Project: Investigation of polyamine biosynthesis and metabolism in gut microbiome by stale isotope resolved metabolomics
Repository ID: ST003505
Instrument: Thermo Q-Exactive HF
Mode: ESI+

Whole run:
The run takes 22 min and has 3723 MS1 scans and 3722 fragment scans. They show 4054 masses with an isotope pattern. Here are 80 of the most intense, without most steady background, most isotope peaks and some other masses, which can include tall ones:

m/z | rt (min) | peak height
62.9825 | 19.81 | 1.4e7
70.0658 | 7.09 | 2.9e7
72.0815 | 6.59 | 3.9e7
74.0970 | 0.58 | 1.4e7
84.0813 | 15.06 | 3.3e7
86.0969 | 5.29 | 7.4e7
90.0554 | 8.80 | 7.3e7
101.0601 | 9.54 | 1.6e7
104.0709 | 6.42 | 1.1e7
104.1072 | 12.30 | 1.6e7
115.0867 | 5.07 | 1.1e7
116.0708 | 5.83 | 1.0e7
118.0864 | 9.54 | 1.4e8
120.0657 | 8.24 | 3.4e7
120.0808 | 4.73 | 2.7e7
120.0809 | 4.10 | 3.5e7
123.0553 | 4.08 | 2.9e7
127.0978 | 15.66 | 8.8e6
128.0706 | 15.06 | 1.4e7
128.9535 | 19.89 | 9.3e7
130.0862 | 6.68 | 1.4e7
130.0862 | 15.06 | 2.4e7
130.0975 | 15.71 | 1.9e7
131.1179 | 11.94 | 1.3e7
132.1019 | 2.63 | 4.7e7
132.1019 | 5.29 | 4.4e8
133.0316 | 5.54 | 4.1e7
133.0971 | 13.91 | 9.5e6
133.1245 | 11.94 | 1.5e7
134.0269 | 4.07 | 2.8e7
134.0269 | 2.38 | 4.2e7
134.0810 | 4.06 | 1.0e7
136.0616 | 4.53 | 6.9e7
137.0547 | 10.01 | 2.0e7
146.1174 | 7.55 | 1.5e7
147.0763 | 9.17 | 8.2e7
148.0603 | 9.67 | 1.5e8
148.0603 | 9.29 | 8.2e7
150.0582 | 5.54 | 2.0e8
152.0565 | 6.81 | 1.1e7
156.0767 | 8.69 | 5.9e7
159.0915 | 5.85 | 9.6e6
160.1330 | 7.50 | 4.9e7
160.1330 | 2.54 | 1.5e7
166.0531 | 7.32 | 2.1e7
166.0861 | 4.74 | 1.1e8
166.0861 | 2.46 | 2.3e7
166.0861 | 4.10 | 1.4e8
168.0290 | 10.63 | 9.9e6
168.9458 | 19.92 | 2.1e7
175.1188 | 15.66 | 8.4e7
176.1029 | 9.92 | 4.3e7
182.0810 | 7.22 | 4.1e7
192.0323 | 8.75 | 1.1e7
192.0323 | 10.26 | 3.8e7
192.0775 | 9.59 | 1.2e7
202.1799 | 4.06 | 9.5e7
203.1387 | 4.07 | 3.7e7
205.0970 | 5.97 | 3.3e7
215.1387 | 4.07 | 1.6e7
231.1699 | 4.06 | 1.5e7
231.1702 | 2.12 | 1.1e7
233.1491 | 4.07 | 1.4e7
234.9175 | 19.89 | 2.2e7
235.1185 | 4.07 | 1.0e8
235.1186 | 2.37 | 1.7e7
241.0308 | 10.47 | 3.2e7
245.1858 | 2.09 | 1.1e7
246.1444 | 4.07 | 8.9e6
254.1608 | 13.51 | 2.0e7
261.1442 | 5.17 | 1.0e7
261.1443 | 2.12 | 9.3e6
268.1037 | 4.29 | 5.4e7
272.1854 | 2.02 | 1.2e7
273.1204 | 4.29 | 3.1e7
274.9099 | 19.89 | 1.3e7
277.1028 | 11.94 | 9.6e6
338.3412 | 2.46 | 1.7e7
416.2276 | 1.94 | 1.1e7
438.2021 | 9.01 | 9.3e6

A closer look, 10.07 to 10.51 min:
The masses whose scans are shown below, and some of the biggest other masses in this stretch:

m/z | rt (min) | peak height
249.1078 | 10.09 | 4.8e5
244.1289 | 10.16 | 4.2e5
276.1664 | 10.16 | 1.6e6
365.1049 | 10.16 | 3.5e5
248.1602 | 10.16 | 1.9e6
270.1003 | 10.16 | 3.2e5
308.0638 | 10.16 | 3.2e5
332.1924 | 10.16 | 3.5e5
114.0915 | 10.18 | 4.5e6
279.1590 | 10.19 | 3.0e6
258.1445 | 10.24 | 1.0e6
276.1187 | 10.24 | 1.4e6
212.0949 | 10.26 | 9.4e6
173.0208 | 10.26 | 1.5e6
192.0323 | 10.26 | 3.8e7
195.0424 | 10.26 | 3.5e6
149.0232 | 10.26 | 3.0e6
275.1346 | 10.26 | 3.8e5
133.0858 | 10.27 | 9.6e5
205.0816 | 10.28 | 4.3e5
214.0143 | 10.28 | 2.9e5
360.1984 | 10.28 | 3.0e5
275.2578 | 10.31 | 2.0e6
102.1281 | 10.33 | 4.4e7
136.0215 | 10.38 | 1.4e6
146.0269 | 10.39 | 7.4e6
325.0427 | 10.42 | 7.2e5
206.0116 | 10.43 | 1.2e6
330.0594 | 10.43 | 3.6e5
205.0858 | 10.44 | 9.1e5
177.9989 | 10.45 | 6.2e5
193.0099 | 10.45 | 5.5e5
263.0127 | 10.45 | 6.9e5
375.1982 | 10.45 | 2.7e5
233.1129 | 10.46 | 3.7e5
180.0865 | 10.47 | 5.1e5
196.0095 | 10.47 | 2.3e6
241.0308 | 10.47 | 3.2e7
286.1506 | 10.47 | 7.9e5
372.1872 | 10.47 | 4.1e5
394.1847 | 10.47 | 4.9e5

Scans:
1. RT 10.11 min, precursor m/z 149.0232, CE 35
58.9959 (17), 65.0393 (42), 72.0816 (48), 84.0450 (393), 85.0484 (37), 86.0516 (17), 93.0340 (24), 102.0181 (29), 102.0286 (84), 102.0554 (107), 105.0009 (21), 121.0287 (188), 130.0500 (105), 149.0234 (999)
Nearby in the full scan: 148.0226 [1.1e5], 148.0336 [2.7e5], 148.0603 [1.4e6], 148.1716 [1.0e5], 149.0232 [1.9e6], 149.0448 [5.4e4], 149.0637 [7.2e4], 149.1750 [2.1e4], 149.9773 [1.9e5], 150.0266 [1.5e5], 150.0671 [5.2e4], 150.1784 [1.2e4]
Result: Tentative composition C8H5O3+.

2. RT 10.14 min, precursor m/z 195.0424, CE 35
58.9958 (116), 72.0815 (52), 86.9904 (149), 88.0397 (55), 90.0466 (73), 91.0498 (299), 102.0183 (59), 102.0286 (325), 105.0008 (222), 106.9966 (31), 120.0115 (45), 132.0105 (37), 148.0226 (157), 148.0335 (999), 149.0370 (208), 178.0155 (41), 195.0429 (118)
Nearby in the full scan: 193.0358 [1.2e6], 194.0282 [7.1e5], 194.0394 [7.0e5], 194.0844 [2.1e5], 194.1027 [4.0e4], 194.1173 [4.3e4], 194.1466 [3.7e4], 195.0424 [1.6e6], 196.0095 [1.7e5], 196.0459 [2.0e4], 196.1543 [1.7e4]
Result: Fragments with one fitting formula: 88.0397 C3H6NO2+, 72.0815 C4H10N+.

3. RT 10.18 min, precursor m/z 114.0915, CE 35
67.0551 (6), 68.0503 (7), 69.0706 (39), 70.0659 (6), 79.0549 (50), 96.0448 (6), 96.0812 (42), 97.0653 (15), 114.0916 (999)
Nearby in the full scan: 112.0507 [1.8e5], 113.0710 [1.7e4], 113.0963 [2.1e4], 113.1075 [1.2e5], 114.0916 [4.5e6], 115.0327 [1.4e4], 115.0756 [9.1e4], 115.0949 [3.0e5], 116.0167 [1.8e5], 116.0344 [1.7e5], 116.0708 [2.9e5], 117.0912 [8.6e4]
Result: Likely Caprolactam, OC1=NCCCCC1 (C6H11NO, [M+H]+). (p = 0.71).
Peaks:
  67.0551 C5H7+
  68.0503 C4H6N+
  69.0706 C5H9+
  70.0659 C4H8N+
  79.0549 C6H7+
  96.0812 C6H10N+
  97.0653 C6H9O+
  114.0916 C6H12NO+ (precursor)
Possible structures for C6H11NO [M+H]+ (probability):
  71% Caprolactam, OC1=NCCCCC1
  29% none of these

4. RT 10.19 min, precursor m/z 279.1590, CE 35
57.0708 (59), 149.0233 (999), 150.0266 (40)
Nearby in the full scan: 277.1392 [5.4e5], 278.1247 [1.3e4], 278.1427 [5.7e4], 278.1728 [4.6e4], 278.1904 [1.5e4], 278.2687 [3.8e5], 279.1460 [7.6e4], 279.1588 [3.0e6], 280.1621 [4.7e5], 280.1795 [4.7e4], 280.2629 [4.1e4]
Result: [M+H]+ of C16H22O4; a weak lead is Dibutyl phthalate, CCCCOC(=O)c1ccccc1C(=O)OCCCC or something close to it. (p = 0.55). Class: Benzene and substituted derivatives.
Peaks:
  57.0708 C4H9+
  149.0233 C8H5O3+

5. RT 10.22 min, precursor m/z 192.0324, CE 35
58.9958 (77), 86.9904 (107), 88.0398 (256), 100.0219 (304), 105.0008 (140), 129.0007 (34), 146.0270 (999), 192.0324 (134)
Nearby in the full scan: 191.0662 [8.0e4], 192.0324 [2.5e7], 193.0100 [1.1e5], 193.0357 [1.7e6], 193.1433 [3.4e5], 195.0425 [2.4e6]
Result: Tentatively 2-methyl-1,3-thiazolidine-2,4-dicarboxylic acid, CC1(C(=O)O)NC(C(=O)O)CS1 (C6H9NO4S, [M+H]+). (p = 0.50). Class: Carboxylic acids and derivatives.
Peaks:
  58.9958 C2H3S+
  86.9904 C3H3OS+
  88.0398 C3H6NO2+
  100.0219 C4H6NS+
  105.0008 C3H5O2S+
  146.0270 C5H8NO2S+
  192.0324 C6H10NO4S+ (precursor)
Possible structures for C6H9NO4S [M+H]+ (probability):
  50% 2-methyl-1,3-thiazolidine-2,4-dicarboxylic acid, CC1(C(=O)O)NC(C(=O)O)CS1
  8% 2-(carboxymethyl)-1,3-thiazolidine-4-carboxylic acid, O=C(O)CC1NC(C(=O)O)CS1
  5% 2-methyl-1,3-thiazolidine-2,5-dicarboxylic acid, CC1(C(=O)O)NCC(C(=O)O)S1
  4% thiomorpholine-3,5-dicarboxylic acid, O=C(O)C1CSCC(C(=O)O)N1
  33% none of these

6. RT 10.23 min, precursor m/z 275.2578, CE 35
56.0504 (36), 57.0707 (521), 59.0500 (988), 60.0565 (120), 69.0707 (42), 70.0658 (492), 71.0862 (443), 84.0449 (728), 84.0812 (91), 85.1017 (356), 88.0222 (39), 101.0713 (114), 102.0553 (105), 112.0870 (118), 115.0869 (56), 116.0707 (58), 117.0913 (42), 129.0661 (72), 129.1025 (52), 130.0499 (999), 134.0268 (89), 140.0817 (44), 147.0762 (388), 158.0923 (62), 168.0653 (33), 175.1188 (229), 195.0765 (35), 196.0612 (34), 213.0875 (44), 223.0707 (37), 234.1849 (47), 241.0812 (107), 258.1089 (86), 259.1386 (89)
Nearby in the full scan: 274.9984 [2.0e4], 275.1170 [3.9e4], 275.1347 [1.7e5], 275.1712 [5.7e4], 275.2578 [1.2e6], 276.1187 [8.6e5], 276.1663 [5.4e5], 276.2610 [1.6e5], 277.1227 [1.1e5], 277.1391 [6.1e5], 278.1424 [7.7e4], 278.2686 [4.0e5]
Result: Fragments with one fitting formula: 85.1017 C6H13+.

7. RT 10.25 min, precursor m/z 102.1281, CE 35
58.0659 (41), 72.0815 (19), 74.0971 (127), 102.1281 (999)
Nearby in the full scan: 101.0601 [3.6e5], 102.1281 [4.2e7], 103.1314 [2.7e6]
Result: Likely Triethylamine, CCN(CC)CC (C6H15N, [M+H]+). (p = 0.77).
Peaks:
  58.0659 C3H8N+
  72.0815 C4H10N+
  74.0971 C4H12N+
  102.1281 C6H16N+ (precursor)
Possible structures for C6H15N [M+H]+ (probability):
  77% Triethylamine, CCN(CC)CC
  23% none of these

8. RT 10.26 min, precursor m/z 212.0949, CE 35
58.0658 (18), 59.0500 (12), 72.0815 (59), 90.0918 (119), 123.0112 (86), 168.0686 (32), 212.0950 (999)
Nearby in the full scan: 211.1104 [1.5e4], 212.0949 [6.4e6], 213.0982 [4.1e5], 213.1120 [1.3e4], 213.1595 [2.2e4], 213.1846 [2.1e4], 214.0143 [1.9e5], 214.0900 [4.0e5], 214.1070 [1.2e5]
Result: Composition C7H18NO4S+; not identified further. (p = 1.00). Class: Organic sulfonic acids and derivatives.
Peaks:
  58.0658 C3H8N+
  59.0500 C3H7O+
  72.0815 C4H10N+
  90.0918 C4H12NO+
  123.0112 C3H7O3S+
  168.0686 C5H14NO3S+
  212.0950 C7H18NO4S+ (precursor)

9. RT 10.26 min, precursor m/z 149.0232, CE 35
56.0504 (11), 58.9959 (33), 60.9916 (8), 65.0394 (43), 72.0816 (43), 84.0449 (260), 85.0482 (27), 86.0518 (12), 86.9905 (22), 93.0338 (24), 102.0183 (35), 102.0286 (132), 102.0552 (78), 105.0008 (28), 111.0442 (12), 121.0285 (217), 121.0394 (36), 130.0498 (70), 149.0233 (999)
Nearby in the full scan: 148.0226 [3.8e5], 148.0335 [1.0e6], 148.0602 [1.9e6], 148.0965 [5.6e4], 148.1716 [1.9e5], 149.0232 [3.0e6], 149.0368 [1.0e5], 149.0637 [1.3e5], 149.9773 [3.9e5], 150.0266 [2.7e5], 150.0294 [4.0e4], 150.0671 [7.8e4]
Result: Composition C8H5O3+; not identified further.

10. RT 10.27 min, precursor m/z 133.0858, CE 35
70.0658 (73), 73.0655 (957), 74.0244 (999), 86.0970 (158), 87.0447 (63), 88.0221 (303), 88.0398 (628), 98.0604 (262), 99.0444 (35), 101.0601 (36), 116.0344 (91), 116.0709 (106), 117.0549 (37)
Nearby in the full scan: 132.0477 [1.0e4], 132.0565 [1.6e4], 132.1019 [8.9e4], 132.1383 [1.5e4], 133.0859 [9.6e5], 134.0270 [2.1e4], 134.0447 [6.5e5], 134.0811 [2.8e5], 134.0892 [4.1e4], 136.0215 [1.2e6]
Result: Precursor loses C2H4O2 to 73.0655. Fragments with one fitting formula: 88.0398 C3H6NO2+, 87.0447 C4H7O2+, 74.0244 C2H4NO2+, 73.0655 C4H9O+, 70.0658 C4H8N+.

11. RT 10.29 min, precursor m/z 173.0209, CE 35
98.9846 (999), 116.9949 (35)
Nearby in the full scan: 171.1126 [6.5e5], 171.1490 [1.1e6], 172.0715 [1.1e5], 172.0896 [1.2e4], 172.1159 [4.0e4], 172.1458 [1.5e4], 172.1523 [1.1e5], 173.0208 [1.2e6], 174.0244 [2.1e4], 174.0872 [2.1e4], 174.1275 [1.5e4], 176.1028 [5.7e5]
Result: Tentatively Glycerol 3-phosphate, O=P(O)(O)OCC(O)CO (C3H9O6P, [M+H]+). (p = 0.52).
Peaks:
  98.9846 H4O4P+
Possible structures for C3H9O6P [M+H]+ (probability):
  52% Glycerol 3-phosphate, O=P(O)(O)OCC(O)CO
  13% Glycerol 2-phosphate, O=P(O)(O)OC(CO)CO
  35% none of these

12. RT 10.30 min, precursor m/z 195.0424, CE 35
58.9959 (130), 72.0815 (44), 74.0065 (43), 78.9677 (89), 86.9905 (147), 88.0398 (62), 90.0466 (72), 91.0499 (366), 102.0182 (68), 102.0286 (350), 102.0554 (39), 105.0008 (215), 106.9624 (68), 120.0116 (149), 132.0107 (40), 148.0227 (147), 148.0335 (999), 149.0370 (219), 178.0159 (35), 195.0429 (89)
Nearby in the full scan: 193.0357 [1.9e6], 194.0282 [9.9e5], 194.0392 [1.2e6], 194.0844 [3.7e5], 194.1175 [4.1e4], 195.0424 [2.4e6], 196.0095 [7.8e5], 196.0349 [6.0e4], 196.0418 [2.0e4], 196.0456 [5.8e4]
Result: Precursor loses C2H5NO2 to 120.0116. Fragments with one fitting formula: 88.0398 C3H6NO2+.

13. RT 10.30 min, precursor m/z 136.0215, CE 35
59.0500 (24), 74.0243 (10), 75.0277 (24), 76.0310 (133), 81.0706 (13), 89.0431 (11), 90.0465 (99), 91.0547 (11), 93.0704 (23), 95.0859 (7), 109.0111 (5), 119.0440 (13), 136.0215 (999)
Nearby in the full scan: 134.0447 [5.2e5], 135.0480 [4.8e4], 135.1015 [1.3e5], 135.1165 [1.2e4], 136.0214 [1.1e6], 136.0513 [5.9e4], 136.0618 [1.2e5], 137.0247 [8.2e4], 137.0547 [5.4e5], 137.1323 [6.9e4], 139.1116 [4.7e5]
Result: Tentative composition C7H6NS+. The call may need more than this one scan. (p = 0.84).
Peaks:
  76.0310 C6H4+•
  90.0465 C7H6+•
  109.0111 C6H5S+
  136.0215 C7H6NS+ (precursor)

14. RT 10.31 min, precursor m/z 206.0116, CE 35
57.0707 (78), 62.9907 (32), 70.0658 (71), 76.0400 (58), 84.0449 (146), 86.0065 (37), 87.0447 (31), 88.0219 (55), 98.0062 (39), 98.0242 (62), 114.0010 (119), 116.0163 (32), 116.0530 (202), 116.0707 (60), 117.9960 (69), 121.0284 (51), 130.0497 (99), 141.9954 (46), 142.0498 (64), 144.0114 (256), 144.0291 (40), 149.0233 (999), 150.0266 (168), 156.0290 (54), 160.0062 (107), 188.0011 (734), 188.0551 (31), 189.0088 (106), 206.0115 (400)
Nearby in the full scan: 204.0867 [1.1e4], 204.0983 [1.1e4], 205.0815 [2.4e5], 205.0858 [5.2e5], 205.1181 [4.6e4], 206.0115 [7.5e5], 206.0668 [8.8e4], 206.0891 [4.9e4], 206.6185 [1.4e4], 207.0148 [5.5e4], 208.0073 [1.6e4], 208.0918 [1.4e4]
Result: C6H8NO5S+; most likely C6H7NO5S as [M+H]+. No structure assigned. (p = 0.75).
Peaks:
  70.0658 C4H8N+
  76.0400 C2H6NO2+
  84.0449 C4H6NO+
  88.0219 C3H6NS+
  98.0242 C4H4NO2+
  114.0010 C4H4NOS+
  117.9960 C3H4NO2S+
  130.0497 C5H8NO3+
  141.9954 C5H4NO2S+
  142.0498 C6H8NO3+
  144.0114 C5H6NO2S+
  156.0290 C6H6NO4+
  160.0062 C5H6NO3S+
  188.0011 C6H6NO4S+
  189.0088 C6H7NO4S+•
  206.0115 C6H8NO5S+ (precursor)
Possible structures for C6H7NO5S [M+H]+ (probability):
  19% O=C(O)C1=NC(C(=O)O)CS(=O)C1 (in silico)
  81% none of these

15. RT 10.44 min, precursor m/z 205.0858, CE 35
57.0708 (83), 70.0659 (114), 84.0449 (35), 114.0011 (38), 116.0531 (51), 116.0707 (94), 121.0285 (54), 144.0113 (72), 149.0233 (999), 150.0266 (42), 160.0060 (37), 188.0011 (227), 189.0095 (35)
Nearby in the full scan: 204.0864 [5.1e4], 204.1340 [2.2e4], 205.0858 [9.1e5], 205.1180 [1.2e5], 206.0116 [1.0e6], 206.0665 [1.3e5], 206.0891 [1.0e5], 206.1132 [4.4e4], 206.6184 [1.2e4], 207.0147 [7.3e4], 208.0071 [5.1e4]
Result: Precursor loses C4H8 to 149.0233. Fragments with one fitting formula: 121.0285 C7H5O2+.

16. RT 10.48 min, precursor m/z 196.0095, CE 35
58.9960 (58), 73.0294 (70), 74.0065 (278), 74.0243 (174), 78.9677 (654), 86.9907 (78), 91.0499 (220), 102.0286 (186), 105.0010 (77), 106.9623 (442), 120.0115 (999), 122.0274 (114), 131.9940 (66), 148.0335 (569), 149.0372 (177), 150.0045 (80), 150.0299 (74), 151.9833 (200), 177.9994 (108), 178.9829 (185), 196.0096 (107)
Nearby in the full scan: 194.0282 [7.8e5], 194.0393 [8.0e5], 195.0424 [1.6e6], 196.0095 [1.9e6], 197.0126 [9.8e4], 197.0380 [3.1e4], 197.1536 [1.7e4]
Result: C5H10NO3S2+; most likely C5H9NO3S2 as [M+H]+. No structure assigned. (p = 0.84).
Peaks:
  58.9960 C2H3S+
  73.0294 C3H5O2+
  74.0065 C2H4NS+
  74.0243 C2H4NO2+
  78.9677 CH3S2+
  86.9907 C3H3OS+
  105.0010 C3H5O2S+
  106.9623 C2H3OS2+
  120.0115 C3H6NO2S+
  122.0274 C3H8NO2S+
  131.9940 C4H6NS2+
  150.0045 C4H8NOS2+
  151.9833 C3H6NO2S2+
  177.9994 C5H8NO2S2+
  178.9829 C5H7O3S2+
  196.0096 C5H10NO3S2+ (precursor)
Possible structures for C5H9NO3S2 [M+H]+ (probability):
  17% NC(CSSCC=O)C(=O)O (in silico)
  3% 3-(acetyldisulfanyl)-2-aminopropanoic acid, CC(=O)SSCC(N)C(=O)O
  80% none of these

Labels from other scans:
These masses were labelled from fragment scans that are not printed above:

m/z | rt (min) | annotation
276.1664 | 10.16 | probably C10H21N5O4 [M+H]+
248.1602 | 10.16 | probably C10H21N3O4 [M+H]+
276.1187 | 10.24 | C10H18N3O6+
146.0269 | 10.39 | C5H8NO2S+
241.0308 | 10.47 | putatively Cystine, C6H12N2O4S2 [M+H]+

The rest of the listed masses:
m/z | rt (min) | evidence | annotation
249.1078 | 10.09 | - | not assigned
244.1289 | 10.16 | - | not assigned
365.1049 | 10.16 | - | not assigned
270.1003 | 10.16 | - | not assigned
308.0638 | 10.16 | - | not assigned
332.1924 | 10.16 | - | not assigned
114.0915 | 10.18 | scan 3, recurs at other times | likely Caprolactam, C6H11NO [M+H]+, usually a lab contaminant (perhaps background, or a peak's tail)
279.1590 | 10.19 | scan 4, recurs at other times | tentatively Dibutyl phthalate or an isomer, C16H22O4 [M+H]+, usually a lab contaminant (perhaps background, or a peak's tail)
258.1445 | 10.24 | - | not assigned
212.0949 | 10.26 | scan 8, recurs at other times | C7H18NO4S+ (perhaps background, or a peak's tail)
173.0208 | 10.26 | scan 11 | tentatively Glycerol 3-phosphate, C3H9O6P [M+H]+
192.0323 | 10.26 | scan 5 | tentatively 2-methyl-1,3-thiazolidine-2,4-dicarboxylic acid, C6H9NO4S [M+H]+
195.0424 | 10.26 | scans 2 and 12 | not assigned
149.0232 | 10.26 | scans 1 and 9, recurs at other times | tentatively C8H5O3+ (perhaps background, or a peak's tail)
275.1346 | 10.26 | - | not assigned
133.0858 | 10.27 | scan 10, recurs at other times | not assigned (perhaps background, or a peak's tail)
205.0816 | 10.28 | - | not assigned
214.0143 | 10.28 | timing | probably [M+Na]+ of the molecule that gives 192.0323 (C6H9NO4S)
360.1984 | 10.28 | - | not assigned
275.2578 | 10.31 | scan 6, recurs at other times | not assigned (perhaps background, or a peak's tail)
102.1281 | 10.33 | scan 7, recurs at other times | likely Triethylamine, C6H15N [M+H]+, usually a lab contaminant (perhaps background, or a peak's tail)
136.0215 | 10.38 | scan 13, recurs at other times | tentatively C7H6NS+ (perhaps background, or a peak's tail)
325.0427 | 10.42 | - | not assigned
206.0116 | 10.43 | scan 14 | probably C6H7NO5S [M+H]+
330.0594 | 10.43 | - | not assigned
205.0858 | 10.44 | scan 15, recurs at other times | not assigned (perhaps background, or a peak's tail)
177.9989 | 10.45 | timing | probably [M+H-H2O]+ of the molecule that gives 196.0095 (C5H9NO3S2)
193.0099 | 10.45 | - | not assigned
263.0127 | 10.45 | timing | probably [M+Na]+ of the molecule that gives 241.0308 (putatively Cystine)
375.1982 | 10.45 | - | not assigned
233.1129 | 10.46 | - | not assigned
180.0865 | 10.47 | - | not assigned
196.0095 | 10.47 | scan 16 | probably C5H9NO3S2 [M+H]+
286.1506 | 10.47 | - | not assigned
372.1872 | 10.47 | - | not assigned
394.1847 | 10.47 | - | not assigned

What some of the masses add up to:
- At 10.26 min, 2 masses probably come from one molecule, tentatively 2-methyl-1,3-thiazolidine-2,4-dicarboxylic acid (C6H9NO4S): 192.0323 [M+H]+ and 214.0143 [M+Na]+.
- At 10.47 min, 2 masses probably come from one molecule, putatively Cystine (C6H12N2O4S2): 241.0308 [M+H]+ and 263.0127 [M+Na]+.
- At 10.47 min, 2 masses probably come from one molecule, C5H9NO3S2: 196.0095 [M+H]+ and 177.9989 [M+H-H2O]+.